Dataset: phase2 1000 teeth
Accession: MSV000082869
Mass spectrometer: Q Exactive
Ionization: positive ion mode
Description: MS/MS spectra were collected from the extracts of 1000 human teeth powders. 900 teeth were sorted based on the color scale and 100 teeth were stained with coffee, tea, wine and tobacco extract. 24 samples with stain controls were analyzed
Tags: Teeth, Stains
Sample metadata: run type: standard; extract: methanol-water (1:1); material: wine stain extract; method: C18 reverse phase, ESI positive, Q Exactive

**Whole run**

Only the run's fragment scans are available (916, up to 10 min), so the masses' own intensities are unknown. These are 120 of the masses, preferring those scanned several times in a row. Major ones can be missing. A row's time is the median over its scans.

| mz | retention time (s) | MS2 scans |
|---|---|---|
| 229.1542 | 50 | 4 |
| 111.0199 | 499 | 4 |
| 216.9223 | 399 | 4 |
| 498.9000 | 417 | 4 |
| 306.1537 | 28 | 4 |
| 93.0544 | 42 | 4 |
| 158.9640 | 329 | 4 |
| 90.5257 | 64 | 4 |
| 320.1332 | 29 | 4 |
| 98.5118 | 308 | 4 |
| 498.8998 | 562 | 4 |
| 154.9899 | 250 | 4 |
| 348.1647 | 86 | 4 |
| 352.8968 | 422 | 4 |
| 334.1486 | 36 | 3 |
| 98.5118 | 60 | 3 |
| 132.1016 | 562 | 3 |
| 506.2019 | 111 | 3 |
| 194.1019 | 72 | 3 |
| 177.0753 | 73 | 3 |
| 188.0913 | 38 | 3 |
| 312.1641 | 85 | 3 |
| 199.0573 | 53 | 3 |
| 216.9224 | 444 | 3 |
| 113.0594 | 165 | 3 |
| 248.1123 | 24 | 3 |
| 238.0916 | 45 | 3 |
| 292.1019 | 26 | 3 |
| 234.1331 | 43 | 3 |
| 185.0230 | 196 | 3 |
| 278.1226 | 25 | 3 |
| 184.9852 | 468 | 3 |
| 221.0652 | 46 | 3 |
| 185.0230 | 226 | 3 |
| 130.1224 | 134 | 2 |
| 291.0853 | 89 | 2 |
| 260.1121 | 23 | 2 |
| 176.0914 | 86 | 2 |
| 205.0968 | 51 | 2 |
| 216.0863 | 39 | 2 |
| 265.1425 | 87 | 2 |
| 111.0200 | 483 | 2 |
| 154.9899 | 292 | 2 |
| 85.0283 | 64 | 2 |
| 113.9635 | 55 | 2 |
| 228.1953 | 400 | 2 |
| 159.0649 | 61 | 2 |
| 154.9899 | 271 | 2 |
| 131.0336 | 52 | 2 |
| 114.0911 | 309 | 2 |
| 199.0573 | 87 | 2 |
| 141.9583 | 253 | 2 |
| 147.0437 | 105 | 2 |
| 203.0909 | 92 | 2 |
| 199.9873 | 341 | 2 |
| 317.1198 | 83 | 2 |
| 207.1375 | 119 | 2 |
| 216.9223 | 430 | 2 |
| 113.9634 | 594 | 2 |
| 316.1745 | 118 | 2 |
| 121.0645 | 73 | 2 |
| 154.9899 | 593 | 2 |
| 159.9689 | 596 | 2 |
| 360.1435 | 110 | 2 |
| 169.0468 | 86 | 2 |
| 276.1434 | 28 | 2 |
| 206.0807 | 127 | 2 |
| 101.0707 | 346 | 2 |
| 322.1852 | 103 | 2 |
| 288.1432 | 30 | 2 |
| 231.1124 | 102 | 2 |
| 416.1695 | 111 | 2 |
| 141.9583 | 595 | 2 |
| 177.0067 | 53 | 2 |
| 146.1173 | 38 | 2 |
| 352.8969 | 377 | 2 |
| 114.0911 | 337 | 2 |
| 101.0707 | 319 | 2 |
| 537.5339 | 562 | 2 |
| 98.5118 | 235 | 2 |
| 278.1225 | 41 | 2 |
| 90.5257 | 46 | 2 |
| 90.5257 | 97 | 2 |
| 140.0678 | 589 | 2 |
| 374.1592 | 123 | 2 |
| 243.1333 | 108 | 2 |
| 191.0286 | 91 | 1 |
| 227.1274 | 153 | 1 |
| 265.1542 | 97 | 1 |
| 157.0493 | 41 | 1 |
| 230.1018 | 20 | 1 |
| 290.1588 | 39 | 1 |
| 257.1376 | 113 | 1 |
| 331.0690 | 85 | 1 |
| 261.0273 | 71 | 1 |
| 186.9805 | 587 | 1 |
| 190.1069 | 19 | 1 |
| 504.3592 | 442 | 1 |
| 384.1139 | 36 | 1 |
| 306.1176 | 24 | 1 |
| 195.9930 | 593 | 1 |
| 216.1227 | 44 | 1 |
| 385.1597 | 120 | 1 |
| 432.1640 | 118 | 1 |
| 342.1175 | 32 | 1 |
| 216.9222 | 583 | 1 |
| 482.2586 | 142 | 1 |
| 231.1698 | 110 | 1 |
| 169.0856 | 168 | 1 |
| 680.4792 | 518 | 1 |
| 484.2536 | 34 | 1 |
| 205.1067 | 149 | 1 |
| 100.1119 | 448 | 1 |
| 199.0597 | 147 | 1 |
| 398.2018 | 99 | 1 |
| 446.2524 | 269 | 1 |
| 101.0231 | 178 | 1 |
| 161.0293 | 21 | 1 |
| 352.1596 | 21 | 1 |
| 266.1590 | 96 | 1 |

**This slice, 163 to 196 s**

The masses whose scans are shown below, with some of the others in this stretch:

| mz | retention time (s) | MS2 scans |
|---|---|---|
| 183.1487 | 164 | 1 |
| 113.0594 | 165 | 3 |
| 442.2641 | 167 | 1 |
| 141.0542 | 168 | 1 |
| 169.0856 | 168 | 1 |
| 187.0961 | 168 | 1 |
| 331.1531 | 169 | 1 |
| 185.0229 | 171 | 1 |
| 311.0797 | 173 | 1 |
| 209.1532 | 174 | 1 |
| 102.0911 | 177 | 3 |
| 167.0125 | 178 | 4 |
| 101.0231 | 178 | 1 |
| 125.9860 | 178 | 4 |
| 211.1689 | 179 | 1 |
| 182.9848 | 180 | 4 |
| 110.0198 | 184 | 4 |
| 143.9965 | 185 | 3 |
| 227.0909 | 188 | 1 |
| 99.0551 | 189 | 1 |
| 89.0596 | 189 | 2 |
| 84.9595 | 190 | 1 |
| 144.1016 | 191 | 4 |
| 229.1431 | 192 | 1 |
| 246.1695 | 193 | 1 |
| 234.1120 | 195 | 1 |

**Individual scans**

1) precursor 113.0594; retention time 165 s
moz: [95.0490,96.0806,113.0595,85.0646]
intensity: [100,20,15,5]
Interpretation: Likely formula C6H8O2 ([M+H]+, ion C6H9O2+). (p = 0.97).
Ranked candidates for C6H8O2 [M+H]+:
  1,2-Cyclohexanedione, O=C1CCCCC1=O (0.19)
  3-Methyl-1,2-cyclopentanedione, CC1CCC(=O)C1=O (0.07)
  2,5-Dimethylfuran-3(2H)-one, CC1=CC(=O)C(C)O1 (0.04)
  none of these (0.70)
Peaks:
  113.0595 = precursor
  95.0490 = C6H7O+ (loss of H2O)
  85.0646 = C5H9O+ (loss of CO)

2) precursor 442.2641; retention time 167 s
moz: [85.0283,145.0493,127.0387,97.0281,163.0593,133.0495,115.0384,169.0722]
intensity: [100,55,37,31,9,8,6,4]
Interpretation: Likely formula C19H36O10 ([M+NH4]+, ion C19H40NO10+). (p = 0.99).
Peaks:
  163.0593 = C6H11O5+
  145.0493 = C6H9O4+
  133.0495 = C5H9O4+
  127.0387 = C6H7O3+
  115.0384 = C5H7O3+
  97.0281 = C5H5O2+
  85.0283 = C4H5O2+

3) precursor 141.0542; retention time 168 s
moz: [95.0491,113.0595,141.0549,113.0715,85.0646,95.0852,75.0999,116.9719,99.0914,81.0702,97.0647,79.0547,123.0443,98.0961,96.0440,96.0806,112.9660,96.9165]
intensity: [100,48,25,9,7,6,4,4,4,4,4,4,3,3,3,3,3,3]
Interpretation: Composition C7H9O3+; not identified further. (p = 0.99).
Peaks:
  141.0549 = precursor
  113.0595 = C6H9O2+ (loss of CO)
  95.0491 = C6H7O+ (loss of CH2O2)
  85.0646 = C5H9O+ (loss of C2O2)

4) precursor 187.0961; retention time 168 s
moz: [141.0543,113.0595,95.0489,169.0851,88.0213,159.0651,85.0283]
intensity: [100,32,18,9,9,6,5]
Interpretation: Composition C9H15O4+; not identified further. (p = 1.00).
Peaks:
  169.0851 = C9H13O3+ (loss of H2O)
  159.0651 = C7H11O4+ (loss of C2H4)
  141.0543 = C7H9O3+ (loss of C2H6O)
  113.0595 = C6H9O2+ (loss of C3H6O2)
  95.0489 = C6H7O+ (loss of C3H8O3)
  85.0283 = C4H5O2+

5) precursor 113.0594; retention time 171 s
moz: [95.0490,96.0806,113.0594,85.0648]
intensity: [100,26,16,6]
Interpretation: Likely formula C6H8O2 ([M+H]+, ion C6H9O2+). (p = 0.97).
Ranked candidates for C6H8O2 [M+H]+:
  1,2-Cyclohexanedione, O=C1CCCCC1=O (0.19)
  3-Methyl-1,2-cyclopentanedione, CC1CCC(=O)C1=O (0.07)
  2,5-Dimethylfuran-3(2H)-one, CC1=CC(=O)C(C)O1 (0.04)
  none of these (0.70)
Peaks:
  113.0594 = precursor
  95.0490 = C6H7O+ (loss of H2O)
  85.0648 = C5H9O+ (loss of CO)

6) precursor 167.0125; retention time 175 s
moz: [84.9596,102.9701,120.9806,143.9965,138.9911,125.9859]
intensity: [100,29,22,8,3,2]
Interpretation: Likely inorganic or metal-containing ion. (p = 0.80)

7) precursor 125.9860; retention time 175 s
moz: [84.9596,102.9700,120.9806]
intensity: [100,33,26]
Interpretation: Reads as calcium adduct ion (CaC3H4NO2+). (p = 0.65)

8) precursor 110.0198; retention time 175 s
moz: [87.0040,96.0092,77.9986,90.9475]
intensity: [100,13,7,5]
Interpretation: Likely inorganic or metal-containing ion. (p = 0.92)

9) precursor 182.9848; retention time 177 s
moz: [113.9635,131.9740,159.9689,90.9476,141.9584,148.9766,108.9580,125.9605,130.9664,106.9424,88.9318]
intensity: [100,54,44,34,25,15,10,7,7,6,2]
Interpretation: Reads as iron adduct ion (FeC5H7N2O2+). (p = 0.91)

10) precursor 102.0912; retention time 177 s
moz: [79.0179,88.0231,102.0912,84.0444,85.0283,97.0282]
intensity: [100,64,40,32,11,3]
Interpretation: Composition C5H12NO+; not identified further. Some main peaks are unassigned, so the spectrum may be mixed.

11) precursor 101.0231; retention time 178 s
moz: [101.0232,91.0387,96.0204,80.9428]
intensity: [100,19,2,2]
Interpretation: Best ion formula, uncertain: C4H5O3+.

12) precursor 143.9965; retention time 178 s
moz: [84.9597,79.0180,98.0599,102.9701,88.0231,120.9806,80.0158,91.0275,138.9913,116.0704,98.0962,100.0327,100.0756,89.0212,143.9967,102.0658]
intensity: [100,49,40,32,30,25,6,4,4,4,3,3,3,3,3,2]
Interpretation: Reads as calcium adduct ion (CaC3H6NO3+). (p = 0.58)

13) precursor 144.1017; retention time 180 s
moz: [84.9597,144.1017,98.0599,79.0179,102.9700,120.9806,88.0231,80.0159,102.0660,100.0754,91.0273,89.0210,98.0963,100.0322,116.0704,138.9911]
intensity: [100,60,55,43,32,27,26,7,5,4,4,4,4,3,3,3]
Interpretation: Best ion formula, uncertain: C7H14NO2+. Some main peaks are unassigned, so the spectrum may be mixed.

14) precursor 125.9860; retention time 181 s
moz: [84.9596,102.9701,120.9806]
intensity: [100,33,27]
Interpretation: Reads as calcium adduct ion (CaC3H4NO2+). (p = 0.65)

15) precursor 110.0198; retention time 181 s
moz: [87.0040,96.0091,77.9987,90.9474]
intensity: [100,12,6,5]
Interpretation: Likely inorganic or metal-containing ion. (p = 0.92)

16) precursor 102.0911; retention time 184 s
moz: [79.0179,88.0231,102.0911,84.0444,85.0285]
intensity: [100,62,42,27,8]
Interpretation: Best ion formula, uncertain: C5H12NO+. May be an in-source fragment. Some main peaks are unassigned, so the spectrum may be mixed.

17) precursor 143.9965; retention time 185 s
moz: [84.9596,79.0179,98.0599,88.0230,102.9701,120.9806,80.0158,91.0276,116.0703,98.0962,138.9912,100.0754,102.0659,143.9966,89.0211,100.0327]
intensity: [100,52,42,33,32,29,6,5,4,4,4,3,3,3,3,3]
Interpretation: Reads as calcium adduct ion (CaC3H6NO3+). (p = 0.58)

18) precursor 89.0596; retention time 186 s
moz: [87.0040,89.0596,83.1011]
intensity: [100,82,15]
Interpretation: Best ion formula, uncertain: C4H9O2+. This scan alone may not settle the call.

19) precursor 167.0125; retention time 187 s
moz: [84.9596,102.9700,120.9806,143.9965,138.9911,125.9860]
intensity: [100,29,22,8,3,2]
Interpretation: Likely inorganic or metal-containing ion. (p = 0.80)

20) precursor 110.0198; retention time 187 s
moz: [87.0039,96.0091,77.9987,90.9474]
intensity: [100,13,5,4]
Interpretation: Likely inorganic or metal-containing ion. (p = 0.92)

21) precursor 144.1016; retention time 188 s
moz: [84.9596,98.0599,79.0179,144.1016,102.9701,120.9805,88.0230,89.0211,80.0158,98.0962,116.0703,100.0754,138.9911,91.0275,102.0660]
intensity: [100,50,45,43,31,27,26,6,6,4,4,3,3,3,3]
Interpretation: Best ion formula, uncertain: C7H14NO2+. Some main peaks are unassigned, so the spectrum may be mixed.

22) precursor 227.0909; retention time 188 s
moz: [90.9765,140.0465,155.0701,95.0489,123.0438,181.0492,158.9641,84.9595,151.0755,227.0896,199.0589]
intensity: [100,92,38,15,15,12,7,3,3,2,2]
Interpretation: Likely formula C11H14O5 ([M+H]+, ion C11H15O5+). (p = 0.98). Class: Benzene and substituted derivatives.
Ranked candidates for C11H14O5 [M+H]+:
  ethyl 4-hydroxy-3,5-dimethoxybenzoate, CCOC(=O)c1cc(OC)c(O)c(OC)c1 (0.48)
  none of these (0.52)
Peaks:
  227.0896 = precursor
  181.0492 = C9H9O4+ (loss of C2H6O)
  155.0701 = C8H11O3+ (loss of C3H4O2)
  140.0465 = C7H8O3+•
  123.0438 = C7H7O2+
  95.0489 = C6H7O+

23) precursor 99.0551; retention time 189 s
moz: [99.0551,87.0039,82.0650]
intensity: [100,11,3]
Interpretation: Composition C4H7N2O+; not identified further. This scan alone may not settle the call.

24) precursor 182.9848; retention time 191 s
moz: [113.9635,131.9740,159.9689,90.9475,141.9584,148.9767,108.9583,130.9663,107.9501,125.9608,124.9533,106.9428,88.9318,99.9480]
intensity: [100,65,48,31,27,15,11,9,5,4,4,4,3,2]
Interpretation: Reads as iron adduct ion (FeC5H7N2O2+). (p = 0.91)

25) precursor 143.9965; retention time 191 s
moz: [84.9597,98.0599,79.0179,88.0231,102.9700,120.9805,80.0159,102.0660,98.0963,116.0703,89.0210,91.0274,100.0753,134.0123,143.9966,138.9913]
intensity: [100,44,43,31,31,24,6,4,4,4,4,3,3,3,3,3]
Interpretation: Reads as calcium adduct ion (CaC3H6NO3+). (p = 0.58)

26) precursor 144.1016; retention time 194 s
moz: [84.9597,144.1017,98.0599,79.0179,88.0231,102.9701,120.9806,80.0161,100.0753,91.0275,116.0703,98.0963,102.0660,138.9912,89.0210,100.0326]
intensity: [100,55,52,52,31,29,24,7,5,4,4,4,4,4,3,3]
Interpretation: Best ion formula, uncertain: C7H14NO2+. This scan alone may not settle the call. Some main peaks are unassigned, so the spectrum may be mixed.

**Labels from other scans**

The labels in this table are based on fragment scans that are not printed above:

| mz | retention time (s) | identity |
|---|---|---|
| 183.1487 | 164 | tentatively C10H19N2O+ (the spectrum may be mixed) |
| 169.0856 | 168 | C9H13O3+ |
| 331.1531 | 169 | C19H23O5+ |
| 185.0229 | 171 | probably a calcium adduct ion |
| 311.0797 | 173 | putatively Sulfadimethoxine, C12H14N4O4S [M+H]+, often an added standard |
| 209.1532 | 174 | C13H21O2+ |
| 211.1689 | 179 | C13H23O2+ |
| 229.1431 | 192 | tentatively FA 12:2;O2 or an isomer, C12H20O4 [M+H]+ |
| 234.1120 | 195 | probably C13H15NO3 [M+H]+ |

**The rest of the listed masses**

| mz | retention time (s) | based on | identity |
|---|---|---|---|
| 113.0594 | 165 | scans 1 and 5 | probably C6H8O2 [M+H]+ |
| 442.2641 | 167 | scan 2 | probably C19H36O10 [M+NH4]+ |
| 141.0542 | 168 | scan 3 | C7H9O3+ |
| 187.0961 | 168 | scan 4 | C9H15O4+ |
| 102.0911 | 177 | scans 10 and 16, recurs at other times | probably C5H12NO+ (the spectrum may be mixed) (perhaps background, or a peak's tail) |
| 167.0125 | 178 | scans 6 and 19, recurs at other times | probably an inorganic or metal-containing ion (perhaps background, or a peak's tail) |
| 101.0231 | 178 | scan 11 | tentatively C4H5O3+ |
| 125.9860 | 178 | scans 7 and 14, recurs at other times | probably a calcium adduct ion (perhaps background, or a peak's tail) |
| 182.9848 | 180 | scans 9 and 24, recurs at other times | probably an iron adduct ion (perhaps background, or a peak's tail) |
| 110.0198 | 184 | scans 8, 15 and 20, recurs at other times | probably an inorganic or metal-containing ion (perhaps background, or a peak's tail) |
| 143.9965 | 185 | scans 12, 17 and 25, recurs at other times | probably a calcium adduct ion (perhaps background, or a peak's tail) |
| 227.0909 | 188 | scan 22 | probably C11H14O5 [M+H]+ |
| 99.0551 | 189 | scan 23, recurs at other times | probably C4H7N2O+ (perhaps background, or a peak's tail) |
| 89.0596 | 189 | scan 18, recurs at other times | tentatively C4H9O2+ (perhaps background, or a peak's tail) |
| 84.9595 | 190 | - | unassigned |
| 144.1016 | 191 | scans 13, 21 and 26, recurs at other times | tentatively C7H14NO2+ (the spectrum may be mixed) (perhaps background, or a peak's tail) |
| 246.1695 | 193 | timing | probably [M+NH4]+ of the molecule that gives 229.1431 (tentatively FA 12:2;O2 or an isomer) |

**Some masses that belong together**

- At 192 s, 2 masses probably come from one molecule, tentatively FA 12:2;O2 or an isomer (C12H20O4): 229.1431 [M+H]+ and 246.1695 [M+NH4]+.